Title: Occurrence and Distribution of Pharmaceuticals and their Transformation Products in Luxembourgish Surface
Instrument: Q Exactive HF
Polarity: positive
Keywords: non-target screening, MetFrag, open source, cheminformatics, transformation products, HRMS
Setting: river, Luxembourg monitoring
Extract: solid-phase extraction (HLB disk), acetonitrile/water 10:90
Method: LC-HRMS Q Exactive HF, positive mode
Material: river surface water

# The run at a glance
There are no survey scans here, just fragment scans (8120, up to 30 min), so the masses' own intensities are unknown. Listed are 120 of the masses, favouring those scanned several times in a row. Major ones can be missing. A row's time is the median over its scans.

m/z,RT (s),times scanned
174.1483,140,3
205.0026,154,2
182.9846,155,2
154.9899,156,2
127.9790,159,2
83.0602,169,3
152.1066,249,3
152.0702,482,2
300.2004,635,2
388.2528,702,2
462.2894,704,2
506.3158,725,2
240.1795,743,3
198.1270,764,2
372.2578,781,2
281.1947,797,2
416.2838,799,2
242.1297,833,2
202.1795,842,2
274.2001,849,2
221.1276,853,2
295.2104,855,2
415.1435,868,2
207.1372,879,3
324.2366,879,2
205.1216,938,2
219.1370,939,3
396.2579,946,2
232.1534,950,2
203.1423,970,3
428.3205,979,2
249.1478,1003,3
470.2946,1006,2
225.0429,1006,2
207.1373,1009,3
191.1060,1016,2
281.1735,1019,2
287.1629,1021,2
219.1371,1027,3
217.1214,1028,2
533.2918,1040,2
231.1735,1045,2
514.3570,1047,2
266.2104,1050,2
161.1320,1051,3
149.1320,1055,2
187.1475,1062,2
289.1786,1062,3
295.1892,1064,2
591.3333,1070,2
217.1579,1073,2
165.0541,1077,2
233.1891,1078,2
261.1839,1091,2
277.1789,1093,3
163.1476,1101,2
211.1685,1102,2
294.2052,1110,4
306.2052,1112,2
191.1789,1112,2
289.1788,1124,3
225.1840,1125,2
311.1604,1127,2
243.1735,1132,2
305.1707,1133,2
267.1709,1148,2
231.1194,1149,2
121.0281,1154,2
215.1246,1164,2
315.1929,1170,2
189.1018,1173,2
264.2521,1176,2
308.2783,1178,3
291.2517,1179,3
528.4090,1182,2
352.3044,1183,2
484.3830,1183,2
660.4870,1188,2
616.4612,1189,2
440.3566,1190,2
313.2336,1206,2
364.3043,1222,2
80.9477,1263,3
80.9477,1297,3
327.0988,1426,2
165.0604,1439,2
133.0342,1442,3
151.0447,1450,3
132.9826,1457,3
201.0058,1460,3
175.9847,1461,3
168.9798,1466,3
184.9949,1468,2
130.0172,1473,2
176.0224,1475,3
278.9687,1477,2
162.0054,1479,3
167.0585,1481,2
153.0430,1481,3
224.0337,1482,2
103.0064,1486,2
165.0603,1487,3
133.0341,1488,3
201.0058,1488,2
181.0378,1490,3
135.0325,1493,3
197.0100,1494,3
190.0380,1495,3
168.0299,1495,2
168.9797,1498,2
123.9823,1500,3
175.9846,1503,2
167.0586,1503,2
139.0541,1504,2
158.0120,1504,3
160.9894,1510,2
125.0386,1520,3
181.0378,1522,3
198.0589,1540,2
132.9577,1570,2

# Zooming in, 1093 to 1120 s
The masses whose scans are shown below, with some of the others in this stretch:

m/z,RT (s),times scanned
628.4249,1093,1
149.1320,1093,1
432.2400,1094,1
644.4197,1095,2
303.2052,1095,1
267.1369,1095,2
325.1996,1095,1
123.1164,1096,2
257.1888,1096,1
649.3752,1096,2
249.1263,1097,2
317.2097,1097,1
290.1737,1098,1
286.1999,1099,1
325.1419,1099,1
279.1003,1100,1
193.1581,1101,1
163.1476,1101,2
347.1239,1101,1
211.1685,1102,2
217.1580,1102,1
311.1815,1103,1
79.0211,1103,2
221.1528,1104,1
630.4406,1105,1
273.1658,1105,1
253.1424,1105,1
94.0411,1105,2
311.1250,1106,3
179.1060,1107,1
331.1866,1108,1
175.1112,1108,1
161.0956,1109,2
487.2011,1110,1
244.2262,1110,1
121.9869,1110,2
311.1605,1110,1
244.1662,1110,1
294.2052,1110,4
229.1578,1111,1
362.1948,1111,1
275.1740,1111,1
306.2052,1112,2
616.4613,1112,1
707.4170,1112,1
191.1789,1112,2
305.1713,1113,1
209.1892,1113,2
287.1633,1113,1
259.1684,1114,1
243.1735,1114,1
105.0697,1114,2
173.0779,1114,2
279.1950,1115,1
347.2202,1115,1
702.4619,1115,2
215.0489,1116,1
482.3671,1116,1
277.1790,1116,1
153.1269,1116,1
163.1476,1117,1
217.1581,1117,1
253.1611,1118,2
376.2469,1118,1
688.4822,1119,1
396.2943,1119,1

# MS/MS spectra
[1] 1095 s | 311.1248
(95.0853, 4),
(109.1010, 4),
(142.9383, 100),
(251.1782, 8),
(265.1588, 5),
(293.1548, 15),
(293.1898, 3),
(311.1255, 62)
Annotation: Best ion formula, uncertain: C17H20NaO4+. Another ion of the same compound would help confirm this.

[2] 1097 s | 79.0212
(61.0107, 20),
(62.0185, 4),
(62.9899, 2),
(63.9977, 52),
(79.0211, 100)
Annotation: [M+H]+ of C2H6OS: Dimethyl sulfoxide, C[S+](C)[O-].
Assigned peaks:
79.0211 precursor
61.0107 C2H5S+ (H2O lost)
Ranked candidates for C2H6OS [M+H]+:
Dimethyl sulfoxide, C[S+](C)[O-] 90%
other 10%

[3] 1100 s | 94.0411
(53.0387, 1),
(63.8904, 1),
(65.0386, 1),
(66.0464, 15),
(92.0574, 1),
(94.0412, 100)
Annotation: Neutral losses: CO to 66.0464. Fragments with one fitting formula: 65.0386 C5H5+, 53.0387 C4H5+.

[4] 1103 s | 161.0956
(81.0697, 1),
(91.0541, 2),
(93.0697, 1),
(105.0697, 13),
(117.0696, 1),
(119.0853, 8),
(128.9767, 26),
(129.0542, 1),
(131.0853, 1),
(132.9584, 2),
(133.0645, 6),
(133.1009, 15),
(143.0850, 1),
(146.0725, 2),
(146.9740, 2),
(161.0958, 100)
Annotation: Composition C11H13O+; not identified further.
Assigned peaks:
161.0958 precursor
143.0850 C11H11+ (H2O lost)
133.1009 C10H13+ (CO lost)
133.0645 C9H9O+ (C2H4 lost)
119.0853 C9H11+ (C2H2O lost)
105.0697 C8H9+ (C3H4O lost)
93.0697 C7H9+ (C4H4O lost)
91.0541 C7H7+ (C4H6O lost)
81.0697 C6H9+ (C5H4O lost)

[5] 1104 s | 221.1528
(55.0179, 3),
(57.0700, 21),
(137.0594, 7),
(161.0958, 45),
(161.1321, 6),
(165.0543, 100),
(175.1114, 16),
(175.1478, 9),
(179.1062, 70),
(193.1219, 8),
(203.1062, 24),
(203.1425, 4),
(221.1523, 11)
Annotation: C14H21O2+; most likely C14H20O2 as [M+H]+. No structure assigned.
Assigned peaks:
221.1523 precursor
203.1425 C14H19O+ (H2O lost)
193.1219 C12H17O2+ (C2H4 lost)
179.1062 C11H15O2+ (C3H6 lost)
175.1478 C13H19+ (CH2O2 lost)
175.1114 C12H15O+ (C2H6O lost)
161.1321 C12H17+ (C2H4O2 lost)
161.0958 C11H13O+ (C3H8O lost)
137.0594 C8H9O2+ (C6H12 lost)
57.0700 C4H9+ (C10H12O2 lost)

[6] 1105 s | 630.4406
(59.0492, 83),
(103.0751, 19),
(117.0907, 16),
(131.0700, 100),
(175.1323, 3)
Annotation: C30H64NO12+; most likely C30H60O12 as [M+NH4]+. No structure assigned.
Assigned peaks:
131.0700 C6H11O3+
117.0907 C6H13O2+
103.0751 C5H11O2+
59.0492 C3H7O+
Ranked candidates for C30H60O12 [M+NH4]+:
CC(O)COC(C)COC(C)COC(C)COC(C)COC(C)COC(C)COC(C)COC(C)COC(C)C(=O)O (in silico) 11%
CC(O)COC(C)COC(C)COC(C)COC(C)COC(C)COC(C)COC(C)COC(C)COCCC(=O)O 4%
other 85%

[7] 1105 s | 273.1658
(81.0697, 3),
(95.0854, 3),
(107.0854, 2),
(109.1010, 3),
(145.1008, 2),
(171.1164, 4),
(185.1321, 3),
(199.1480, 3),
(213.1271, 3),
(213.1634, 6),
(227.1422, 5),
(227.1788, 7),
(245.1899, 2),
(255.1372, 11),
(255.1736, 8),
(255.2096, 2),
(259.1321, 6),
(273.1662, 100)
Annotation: Fragments with one fitting formula: 171.1164 C13H15+, 145.1008 C11H13+, 109.1010 C8H13+, 107.0854 C8H11+, 95.0854 C7H11+, 81.0697 C6H9+.

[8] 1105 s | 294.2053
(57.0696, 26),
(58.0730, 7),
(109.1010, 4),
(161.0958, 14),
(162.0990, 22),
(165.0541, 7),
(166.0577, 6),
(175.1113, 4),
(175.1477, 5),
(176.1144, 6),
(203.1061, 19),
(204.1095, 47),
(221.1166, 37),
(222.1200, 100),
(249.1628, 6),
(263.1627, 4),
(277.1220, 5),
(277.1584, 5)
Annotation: Best ion formula, uncertain: C17H28NO3+. Much of the strong signal is not assigned to this ion.

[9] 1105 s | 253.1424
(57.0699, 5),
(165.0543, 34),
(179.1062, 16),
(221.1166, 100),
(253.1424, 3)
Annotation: C14H21O4+; most likely C14H20O4 as [M+H]+. No structure assigned. A better scan would help confirm this.
Assigned peaks:
253.1424 precursor
221.1166 C13H17O3+ (CH4O lost)
179.1062 C11H15O2+ (C3H6O2 lost)
165.0543 C9H9O3+ (C5H12O lost)
57.0699 C4H9+ (C10H12O4 lost)

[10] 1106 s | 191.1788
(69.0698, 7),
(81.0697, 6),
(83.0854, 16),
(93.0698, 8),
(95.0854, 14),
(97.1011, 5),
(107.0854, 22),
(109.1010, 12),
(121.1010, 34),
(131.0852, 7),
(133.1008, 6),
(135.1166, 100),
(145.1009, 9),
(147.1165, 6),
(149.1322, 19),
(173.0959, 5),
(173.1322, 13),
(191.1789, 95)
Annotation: Composition C14H23+; not identified further.
Assigned peaks:
191.1789 precursor
149.1322 C11H17+ (C3H6 lost)
147.1165 C11H15+ (C3H8 lost)
135.1166 C10H15+ (C4H8 lost)
133.1008 C10H13+ (C4H10 lost)
121.1010 C9H13+ (C5H10 lost)
109.1010 C8H13+ (C6H10 lost)
107.0854 C8H11+ (C6H12 lost)
97.1011 C7H13+ (C7H10 lost)
95.0854 C7H11+ (C7H12 lost)
93.0698 C7H9+ (C7H14 lost)
83.0854 C6H11+ (C8H12 lost)
81.0697 C6H9+ (C8H14 lost)
69.0698 C5H9+ (C9H14 lost)
Ranked candidates for C14H24O [M+H-H2O]+:
CC(C)=CC1(O)C2(C)CCC(C2)C1(C)C 4%
2-methyl-4-(2,6,6-trimethylcyclohexen-1-yl)but-3-en-2-ol, CC1=C(C=CC(C)(C)O)C(C)(C)CCC1 4%
1,2,3,3,5,6-hexamethylbicyclo[2.2.2]oct-5-en-2-ol, CC1=C(C)C2(C)CCC1C(C)(C)C2(C)O 3%
other 89%

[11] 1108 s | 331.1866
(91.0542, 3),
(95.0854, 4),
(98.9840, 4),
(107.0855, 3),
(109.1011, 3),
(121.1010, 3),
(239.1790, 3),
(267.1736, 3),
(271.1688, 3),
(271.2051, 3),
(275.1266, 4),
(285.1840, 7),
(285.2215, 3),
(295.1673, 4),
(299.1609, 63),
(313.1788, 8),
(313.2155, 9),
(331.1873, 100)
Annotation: Best ion formula, uncertain: C18H28NaO4+. A better scan would help confirm this.
Assigned peaks:
331.1873 precursor
313.1788 C18H26NaO3+ (H2O lost)
299.1609 C17H24NaO3+ (CH4O lost)
271.1688 C18H23O2+
239.1790 C18H23+
121.1010 C9H13+
109.1011 C8H13+
107.0855 C8H11+
95.0854 C7H11+
91.0542 C7H7+

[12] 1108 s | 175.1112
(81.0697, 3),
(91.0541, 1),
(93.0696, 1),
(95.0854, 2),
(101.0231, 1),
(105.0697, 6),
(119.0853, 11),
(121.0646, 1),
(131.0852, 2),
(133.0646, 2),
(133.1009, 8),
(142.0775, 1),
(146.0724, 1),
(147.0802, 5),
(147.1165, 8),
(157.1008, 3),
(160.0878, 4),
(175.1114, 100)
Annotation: Composition C12H15O+; not identified further.
Assigned peaks:
175.1114 precursor
160.0878 C11H12O+•
157.1008 C12H13+ (H2O lost)
147.1165 C11H15+ (CO lost)
147.0802 C10H11O+ (C2H4 lost)
133.1009 C10H13+ (C2H2O lost)
133.0646 C9H9O+ (C3H6 lost)
131.0852 C10H11+ (C2H4O lost)
121.0646 C8H9O+ (C4H6 lost)
119.0853 C9H11+ (C3H4O lost)
105.0697 C8H9+ (C4H6O lost)
95.0854 C7H11+ (C5H4O lost)
93.0696 C7H9+ (C5H6O lost)
91.0541 C7H7+ (C5H8O lost)
81.0697 C6H9+ (C6H6O lost)

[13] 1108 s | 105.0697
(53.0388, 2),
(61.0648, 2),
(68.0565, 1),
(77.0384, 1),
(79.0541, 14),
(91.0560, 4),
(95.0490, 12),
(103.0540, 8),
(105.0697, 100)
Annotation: Composition C8H9+; not identified further.

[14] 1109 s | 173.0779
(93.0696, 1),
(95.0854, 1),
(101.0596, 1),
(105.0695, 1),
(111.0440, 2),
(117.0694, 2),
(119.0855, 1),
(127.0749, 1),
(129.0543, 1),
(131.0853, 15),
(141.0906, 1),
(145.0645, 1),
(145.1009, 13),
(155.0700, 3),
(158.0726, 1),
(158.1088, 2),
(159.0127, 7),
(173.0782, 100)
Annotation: Best ion formula, uncertain: C6H14NaO4+. Another ion of the same compound would help confirm this.

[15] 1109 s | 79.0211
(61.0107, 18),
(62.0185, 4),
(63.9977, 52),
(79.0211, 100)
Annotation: [M+H]+ of C2H6OS: Dimethyl sulfoxide, C[S+](C)[O-].
Assigned peaks:
79.0211 precursor
61.0107 C2H5S+ (H2O lost)
Ranked candidates for C2H6OS [M+H]+:
Dimethyl sulfoxide, C[S+](C)[O-] 90%
other 10%

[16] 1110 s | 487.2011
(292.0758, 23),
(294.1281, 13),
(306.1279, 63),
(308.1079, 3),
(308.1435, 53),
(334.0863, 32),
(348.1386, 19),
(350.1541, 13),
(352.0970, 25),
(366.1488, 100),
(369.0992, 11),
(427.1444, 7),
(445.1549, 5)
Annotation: Ranked ion formulas (unconfirmed): C32H27N2O3+ 0.10.

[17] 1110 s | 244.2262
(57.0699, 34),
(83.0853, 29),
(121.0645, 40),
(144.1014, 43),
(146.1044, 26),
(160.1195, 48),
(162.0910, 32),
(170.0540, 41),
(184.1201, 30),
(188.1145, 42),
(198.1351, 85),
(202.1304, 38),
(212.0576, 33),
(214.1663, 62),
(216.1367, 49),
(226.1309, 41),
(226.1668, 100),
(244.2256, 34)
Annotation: Best ion formula, uncertain: C14H30NO2+.

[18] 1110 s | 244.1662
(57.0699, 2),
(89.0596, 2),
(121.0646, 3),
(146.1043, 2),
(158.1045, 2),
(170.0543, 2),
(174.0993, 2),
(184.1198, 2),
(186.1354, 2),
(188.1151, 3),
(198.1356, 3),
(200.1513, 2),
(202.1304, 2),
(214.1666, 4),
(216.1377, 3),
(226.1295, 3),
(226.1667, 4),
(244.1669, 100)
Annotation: Fragments with one fitting formula: 89.0596 C4H9O2+, 57.0699 C4H9+. Often a marker: 89.0596 (polyethylene glycol unit); isomers are possible.

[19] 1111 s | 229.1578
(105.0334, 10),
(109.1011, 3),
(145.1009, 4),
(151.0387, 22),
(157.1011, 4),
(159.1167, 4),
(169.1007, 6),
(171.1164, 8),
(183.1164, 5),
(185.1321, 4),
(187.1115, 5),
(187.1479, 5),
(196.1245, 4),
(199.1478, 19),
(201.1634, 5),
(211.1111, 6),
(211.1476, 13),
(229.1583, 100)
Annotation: Best ion formula, uncertain: C16H21O+.
Assigned peaks:
229.1583 precursor
211.1476 C16H19+ (H2O lost)
201.1634 C15H21+ (CO lost)
199.1478 C15H19+ (CH2O lost)
196.1245 C15H16+•
187.1479 C14H19+ (C2H2O lost)
187.1115 C13H15O+ (C3H6 lost)
185.1321 C14H17+ (C2H4O lost)
183.1164 C14H15+ (C2H6O lost)
171.1164 C13H15+ (C3H6O lost)
169.1007 C13H13+ (C3H8O lost)
159.1167 C12H15+ (C4H6O lost)
157.1011 C12H13+ (C4H8O lost)
145.1009 C11H13+ (C5H8O lost)
109.1011 C8H13+ (C8H8O lost)
105.0334 C7H5O+ (C9H16 lost)

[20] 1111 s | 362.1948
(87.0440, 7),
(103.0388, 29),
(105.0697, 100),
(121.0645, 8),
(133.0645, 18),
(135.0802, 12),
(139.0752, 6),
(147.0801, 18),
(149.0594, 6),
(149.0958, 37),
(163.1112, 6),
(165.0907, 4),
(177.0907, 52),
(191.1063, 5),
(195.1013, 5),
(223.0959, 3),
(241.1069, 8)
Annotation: C20H28NO5+; most likely C20H24O5 as [M+NH4]+. No structure assigned.
Assigned peaks:
241.1069 C12H17O5+ (C8H11N lost)
195.1013 C11H15O3+ (C9H13NO2 lost)
191.1063 C12H15O2+ (C8H13NO3 lost)
177.0907 C11H13O2+ (C9H15NO3 lost)
163.1112 C11H15O+ (C9H13NO4 lost)
149.0958 C10H13O+
149.0594 C9H9O2+
147.0801 C10H11O+
139.0752 C8H11O2+
135.0802 C9H11O+
133.0645 C9H9O+
121.0645 C8H9O+
105.0697 C8H9+
103.0388 C4H7O3+
87.0440 C4H7O2+

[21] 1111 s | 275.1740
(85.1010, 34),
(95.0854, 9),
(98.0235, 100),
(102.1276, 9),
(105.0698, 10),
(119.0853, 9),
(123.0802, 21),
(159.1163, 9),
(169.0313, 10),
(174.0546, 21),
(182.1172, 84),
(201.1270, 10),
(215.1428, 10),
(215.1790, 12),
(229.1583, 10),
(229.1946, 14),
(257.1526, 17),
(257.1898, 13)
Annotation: C16H23N2O2+; most likely C16H22N2O2 as [M+H]+. No structure assigned.
Assigned peaks:
215.1428 C15H19O+ (CH4N2O lost)
201.1270 C14H17O+ (C2H6N2O lost)
182.1172 C10H16NO2+ (C6H7N lost)
174.0546 C10H8NO2+ (C6H15N lost)
159.1163 C12H15+ (C4H8N2O2 lost)
123.0802 C8H11O+ (C8H12N2O lost)
119.0853 C9H11+ (C7H12N2O2 lost)
105.0698 C8H9+ (C8H14N2O2 lost)
102.1276 C6H16N+ (C10H7NO2 lost)
98.0235 C4H4NO2+ (C12H19N lost)
95.0854 C7H11+ (C9H12N2O2 lost)
85.1010 C6H13+ (C10H10N2O2 lost)
Ranked candidates for C16H22N2O2 [M+H]+:
N'-(3,3-dimethylbutan-2-yl)-N-phenylbut-2-enediamide, CC(NC(=O)C=CC(=O)Nc1ccccc1)C(C)(C)C 11%
other 89%

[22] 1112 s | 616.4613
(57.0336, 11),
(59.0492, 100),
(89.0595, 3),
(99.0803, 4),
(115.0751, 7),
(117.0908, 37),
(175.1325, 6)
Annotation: Likely PPG (10), CC(O)COC(C)COC(C)COC(C)COC(C)COC(C)COC(C)COC(C)COC(C)COC(C)CO (C30H62O11, [M+NH4]+). Class: Organooxygen compounds.
Assigned peaks:
175.1325 C9H19O3+
117.0908 C6H13O2+
115.0751 C6H11O2+
59.0492 C3H7O+
57.0336 C3H5O+
Ranked candidates for C30H62O11 [M+NH4]+:
PPG (10), CC(O)COC(C)COC(C)COC(C)COC(C)COC(C)COC(C)COC(C)COC(C)COC(C)CO 81%
CC(O)COC(C)COC(C)COC(C)COC(C)COCC(C)OCC(C)OCC(C)OCC(C)OCC(C)O 6%
other 13%

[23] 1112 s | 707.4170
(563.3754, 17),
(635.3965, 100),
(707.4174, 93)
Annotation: C33H64NaO14+; most likely C33H64O14 as [M+Na]+. No structure assigned. Class: Carboxylic acids and derivatives. Another ion of the same compound would help confirm this.

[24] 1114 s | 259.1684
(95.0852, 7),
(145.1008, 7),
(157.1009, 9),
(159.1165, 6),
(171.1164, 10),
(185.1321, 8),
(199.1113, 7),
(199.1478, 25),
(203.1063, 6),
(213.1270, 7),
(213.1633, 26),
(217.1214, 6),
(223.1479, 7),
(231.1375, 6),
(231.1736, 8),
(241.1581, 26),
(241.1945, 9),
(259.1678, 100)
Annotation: Composition C17H23O2+; not identified further.
Assigned peaks:
259.1678 precursor
241.1581 C17H21O+ (H2O lost)
231.1736 C16H23O+ (CO lost)
231.1375 C15H19O2+ (C2H4 lost)
223.1479 C17H19+ (2 H2O lost)
217.1214 C14H17O2+ (C3H6 lost)
213.1633 C16H21+ (CH2O2 lost)
213.1270 C15H17O+ (C2H6O lost)
203.1063 C13H15O2+ (C4H8 lost)
199.1478 C15H19+ (C2H4O2 lost)
199.1113 C14H15O+ (C3H8O lost)
185.1321 C14H17+ (C3H6O2 lost)
171.1164 C13H15+ (C4H8O2 lost)
159.1165 C12H15+ (C5H8O2 lost)
157.1009 C12H13+ (C5H10O2 lost)
145.1008 C11H13+ (C6H10O2 lost)
95.0852 C7H11+ (C10H12O2 lost)

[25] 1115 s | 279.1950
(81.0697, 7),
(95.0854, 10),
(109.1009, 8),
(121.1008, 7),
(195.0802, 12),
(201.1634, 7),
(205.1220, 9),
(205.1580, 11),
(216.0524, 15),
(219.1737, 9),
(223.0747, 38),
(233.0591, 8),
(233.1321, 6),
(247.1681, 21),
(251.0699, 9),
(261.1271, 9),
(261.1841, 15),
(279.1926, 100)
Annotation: Neutral losses: H2O to 261.1841, CH4O to 247.1681, C2H4O2 to 219.1737. Fragments with one fitting formula: 121.1008 C9H13+, 109.1009 C8H13+, 95.0854 C7H11+, 81.0697 C6H9+.

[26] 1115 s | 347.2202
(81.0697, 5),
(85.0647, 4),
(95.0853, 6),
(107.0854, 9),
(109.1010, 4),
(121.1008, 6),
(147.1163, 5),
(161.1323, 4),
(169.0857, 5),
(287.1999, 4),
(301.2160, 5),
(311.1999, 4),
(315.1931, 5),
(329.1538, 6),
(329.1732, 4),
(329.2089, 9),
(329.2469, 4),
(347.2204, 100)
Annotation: Best ion formula, uncertain: C21H31O4+.
Assigned peaks:
347.2204 precursor
329.2089 C21H29O3+ (H2O lost)
315.1931 C20H27O3+ (CH4O lost)
311.1999 C21H27O2+ (2 H2O lost)
301.2160 C20H29O2+ (CH2O2 lost)
287.1999 C19H27O2+ (C2H4O2 lost)
169.0857 C9H13O3+ (C12H18O lost)
161.1323 C12H17+ (C9H14O4 lost)
147.1163 C11H15+
121.1008 C9H13+
109.1010 C8H13+
107.0854 C8H11+
95.0853 C7H11+
85.0647 C5H9O+
81.0697 C6H9+

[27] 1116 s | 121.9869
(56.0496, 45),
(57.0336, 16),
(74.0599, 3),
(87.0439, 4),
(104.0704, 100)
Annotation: Likely inorganic or metal-containing ion. A better scan would help confirm this.

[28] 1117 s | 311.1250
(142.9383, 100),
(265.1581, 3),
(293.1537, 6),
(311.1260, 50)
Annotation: Best ion formula, uncertain: C19H19O4+. This spectrum alone may not be enough to confirm it.

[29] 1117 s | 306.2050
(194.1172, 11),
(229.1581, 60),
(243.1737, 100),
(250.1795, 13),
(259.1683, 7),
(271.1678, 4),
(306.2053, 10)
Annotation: Best ion formula, uncertain: C18H28NO3+. A better scan would help confirm this.
Assigned peaks:
306.2053 precursor
259.1683 C17H23O2+ (CH5NO lost)
250.1795 C15H24NO2+ (C3H4O lost)
243.1737 C17H23O+ (CH5NO2 lost)
229.1581 C16H21O+ (C2H7NO2 lost)
194.1172 C11H16NO2+ (C7H12O lost)

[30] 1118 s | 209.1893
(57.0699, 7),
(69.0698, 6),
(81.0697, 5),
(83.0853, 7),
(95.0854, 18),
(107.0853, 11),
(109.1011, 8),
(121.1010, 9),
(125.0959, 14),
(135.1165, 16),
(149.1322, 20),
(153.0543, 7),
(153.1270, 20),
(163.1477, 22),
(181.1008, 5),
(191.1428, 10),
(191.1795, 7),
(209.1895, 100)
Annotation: Composition C14H25O+; not identified further.
Assigned peaks:
209.1895 precursor
191.1795 C14H23+ (H2O lost)
163.1477 C12H19+ (C2H6O lost)
153.1270 C10H17O+ (C4H8 lost)
149.1322 C11H17+ (C3H8O lost)
135.1165 C10H15+ (C4H10O lost)
125.0959 C8H13O+ (C6H12 lost)
121.1010 C9H13+ (C5H12O lost)
109.1011 C8H13+ (C6H12O lost)
107.0853 C8H11+ (C6H14O lost)
95.0854 C7H11+ (C7H14O lost)
83.0853 C6H11+ (C8H14O lost)
81.0697 C6H9+ (C8H16O lost)
69.0698 C5H9+ (C9H16O lost)
57.0699 C4H9+ (C10H16O lost)

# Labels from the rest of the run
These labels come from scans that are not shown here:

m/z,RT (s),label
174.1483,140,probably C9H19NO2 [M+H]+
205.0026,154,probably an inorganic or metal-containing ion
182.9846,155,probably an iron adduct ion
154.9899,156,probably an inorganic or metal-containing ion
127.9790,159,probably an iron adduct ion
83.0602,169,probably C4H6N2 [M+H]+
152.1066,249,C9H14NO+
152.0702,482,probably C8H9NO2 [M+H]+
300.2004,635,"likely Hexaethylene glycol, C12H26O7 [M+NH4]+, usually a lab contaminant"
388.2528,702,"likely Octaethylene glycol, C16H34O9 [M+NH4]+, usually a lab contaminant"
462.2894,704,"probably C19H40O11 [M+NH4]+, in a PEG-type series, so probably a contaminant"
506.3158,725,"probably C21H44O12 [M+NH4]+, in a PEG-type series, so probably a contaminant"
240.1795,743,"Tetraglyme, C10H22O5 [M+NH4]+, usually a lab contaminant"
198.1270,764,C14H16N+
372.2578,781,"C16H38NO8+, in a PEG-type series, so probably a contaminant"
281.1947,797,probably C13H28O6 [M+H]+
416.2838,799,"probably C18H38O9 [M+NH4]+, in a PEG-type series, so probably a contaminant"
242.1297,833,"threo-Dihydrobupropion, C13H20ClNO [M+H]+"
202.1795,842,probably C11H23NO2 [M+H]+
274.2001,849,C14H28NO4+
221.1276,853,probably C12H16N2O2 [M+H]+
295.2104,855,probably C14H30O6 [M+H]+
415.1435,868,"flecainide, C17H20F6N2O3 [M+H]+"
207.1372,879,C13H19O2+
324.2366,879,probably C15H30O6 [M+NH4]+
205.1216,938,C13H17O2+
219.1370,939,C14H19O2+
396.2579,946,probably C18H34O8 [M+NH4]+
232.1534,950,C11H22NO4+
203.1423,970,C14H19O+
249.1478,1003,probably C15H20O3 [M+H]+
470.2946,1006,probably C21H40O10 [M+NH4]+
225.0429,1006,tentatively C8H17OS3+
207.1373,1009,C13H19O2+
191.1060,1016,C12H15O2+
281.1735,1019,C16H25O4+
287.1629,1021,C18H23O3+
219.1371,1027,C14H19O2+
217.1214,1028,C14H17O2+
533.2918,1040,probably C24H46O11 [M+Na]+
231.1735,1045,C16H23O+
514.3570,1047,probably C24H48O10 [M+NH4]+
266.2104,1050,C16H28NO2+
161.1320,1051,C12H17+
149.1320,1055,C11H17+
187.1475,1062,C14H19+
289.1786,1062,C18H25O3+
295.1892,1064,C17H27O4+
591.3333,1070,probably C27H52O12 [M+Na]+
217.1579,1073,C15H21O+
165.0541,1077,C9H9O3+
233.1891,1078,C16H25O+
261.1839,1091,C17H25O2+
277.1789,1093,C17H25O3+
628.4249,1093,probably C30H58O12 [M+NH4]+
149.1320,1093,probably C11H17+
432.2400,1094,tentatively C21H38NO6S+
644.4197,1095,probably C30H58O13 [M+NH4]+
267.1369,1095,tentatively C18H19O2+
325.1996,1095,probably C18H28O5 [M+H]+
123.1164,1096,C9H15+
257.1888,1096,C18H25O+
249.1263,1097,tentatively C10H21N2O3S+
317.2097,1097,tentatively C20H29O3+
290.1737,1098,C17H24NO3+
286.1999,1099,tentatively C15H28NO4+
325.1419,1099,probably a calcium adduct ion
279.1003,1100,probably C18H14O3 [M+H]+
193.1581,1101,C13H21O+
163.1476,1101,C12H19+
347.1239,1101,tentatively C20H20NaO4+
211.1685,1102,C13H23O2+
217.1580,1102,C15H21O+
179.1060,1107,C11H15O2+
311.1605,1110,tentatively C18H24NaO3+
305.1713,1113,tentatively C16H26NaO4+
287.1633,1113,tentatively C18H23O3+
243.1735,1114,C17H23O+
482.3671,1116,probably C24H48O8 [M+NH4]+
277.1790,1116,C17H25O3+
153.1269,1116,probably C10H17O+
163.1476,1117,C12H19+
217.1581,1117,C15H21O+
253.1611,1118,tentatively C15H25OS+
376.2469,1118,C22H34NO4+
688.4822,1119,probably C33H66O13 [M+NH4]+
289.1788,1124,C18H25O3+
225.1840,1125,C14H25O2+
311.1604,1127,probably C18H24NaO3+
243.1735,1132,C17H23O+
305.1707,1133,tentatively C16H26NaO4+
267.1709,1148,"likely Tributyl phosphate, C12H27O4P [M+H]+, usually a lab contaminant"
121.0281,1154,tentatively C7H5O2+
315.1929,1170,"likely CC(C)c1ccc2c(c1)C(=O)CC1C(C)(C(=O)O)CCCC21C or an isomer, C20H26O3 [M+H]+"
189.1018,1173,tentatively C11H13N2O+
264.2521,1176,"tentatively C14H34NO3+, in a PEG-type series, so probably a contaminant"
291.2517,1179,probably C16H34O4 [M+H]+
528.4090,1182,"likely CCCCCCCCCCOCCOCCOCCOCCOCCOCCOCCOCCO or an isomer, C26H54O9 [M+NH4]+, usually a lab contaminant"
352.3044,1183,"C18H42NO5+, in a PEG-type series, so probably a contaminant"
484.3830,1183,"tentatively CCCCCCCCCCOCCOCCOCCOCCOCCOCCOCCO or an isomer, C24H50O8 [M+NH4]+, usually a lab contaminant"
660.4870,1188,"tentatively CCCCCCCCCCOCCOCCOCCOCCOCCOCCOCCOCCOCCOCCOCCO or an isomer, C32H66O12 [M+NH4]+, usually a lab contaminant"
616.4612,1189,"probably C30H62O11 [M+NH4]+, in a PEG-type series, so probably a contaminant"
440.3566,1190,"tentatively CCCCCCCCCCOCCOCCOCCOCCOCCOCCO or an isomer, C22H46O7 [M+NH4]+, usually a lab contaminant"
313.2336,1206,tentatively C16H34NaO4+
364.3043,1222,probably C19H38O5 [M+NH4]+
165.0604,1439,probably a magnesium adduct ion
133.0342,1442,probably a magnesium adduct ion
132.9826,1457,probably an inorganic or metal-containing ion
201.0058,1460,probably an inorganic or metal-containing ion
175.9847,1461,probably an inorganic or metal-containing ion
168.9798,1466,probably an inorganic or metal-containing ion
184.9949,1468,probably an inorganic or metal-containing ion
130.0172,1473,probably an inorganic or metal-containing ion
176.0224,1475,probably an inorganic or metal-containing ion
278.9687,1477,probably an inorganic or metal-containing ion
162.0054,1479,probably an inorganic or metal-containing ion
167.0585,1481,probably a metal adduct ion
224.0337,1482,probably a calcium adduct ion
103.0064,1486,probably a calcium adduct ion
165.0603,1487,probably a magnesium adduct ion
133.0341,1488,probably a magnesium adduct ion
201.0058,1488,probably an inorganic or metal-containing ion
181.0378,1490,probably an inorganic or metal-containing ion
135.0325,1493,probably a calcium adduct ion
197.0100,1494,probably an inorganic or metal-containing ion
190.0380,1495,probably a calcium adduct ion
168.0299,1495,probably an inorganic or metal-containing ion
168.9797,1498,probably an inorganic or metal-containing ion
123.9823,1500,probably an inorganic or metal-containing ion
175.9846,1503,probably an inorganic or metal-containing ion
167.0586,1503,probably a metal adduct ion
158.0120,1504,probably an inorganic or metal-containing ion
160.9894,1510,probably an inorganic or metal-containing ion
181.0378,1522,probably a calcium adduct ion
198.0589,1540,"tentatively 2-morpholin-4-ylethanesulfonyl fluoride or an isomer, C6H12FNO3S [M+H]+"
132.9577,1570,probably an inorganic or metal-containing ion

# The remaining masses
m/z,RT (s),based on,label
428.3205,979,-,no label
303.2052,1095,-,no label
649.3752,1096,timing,probably [M+Na]+ of the molecule that gives 644.4197 (C30H58O13)
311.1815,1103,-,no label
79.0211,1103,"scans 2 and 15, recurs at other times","Dimethyl sulfoxide, C2H6OS [M+H]+, usually a lab contaminant (perhaps background, or a peak's tail)"
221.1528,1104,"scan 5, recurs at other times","probably C14H20O2 [M+H]+ (perhaps background, or a peak's tail)"
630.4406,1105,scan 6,probably C30H60O12 [M+NH4]+
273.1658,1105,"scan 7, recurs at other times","no label (perhaps background, or a peak's tail)"
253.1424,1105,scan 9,probably C14H20O4 [M+H]+
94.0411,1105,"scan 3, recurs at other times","no label (perhaps background, or a peak's tail)"
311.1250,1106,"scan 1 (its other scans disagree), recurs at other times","tentatively C17H20NaO4+ (perhaps background, or a peak's tail)"
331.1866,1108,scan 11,tentatively C18H28NaO4+
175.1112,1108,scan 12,C12H15O+
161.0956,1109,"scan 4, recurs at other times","C11H13O+ (perhaps background, or a peak's tail)"
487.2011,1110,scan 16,no label
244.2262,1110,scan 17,tentatively C14H30NO2+
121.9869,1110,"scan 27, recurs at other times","probably an inorganic or metal-containing ion (perhaps background, or a peak's tail)"
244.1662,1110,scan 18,no label
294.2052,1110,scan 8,tentatively C17H28NO3+ (the spectrum may be mixed)
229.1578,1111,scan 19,tentatively C16H21O+
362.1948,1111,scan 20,probably C20H24O5 [M+NH4]+
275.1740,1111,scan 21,probably C16H22N2O2 [M+H]+
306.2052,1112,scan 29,tentatively C18H28NO3+
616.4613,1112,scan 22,"likely PPG (10), C30H62O11 [M+NH4]+, usually a lab contaminant"
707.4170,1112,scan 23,probably C33H64O14 [M+Na]+
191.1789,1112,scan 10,C14H23+
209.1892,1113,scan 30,C14H25O+
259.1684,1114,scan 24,C17H23O2+
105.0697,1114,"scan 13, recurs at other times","probably C8H9+ (perhaps background, or a peak's tail)"
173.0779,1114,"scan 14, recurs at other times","tentatively C6H14NaO4+ (perhaps background, or a peak's tail)"
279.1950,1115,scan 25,no label
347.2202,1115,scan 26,tentatively C21H31O4+
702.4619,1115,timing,probably [M+NH4]+ of the molecule that gives 707.4170 (C33H64O14)
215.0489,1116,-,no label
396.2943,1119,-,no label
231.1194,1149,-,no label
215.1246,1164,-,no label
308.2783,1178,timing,probably [M+NH4]+ of the molecule that gives 291.2517 (C16H34O4)
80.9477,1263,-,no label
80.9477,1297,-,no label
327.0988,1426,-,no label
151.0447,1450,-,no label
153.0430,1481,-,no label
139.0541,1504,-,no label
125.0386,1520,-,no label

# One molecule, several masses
- At 1095 s, 2 masses probably come from one molecule, C30H58O13: 644.4197 [M+NH4]+ and 649.3752 [M+Na]+.
- At 1112 s, 2 masses probably come from one molecule, C33H64O14: 707.4170 [M+Na]+ and 702.4619 [M+NH4]+.
- At 1179 s, 2 masses probably come from one molecule, C16H34O4: 291.2517 [M+H]+ and 308.2783 [M+NH4]+.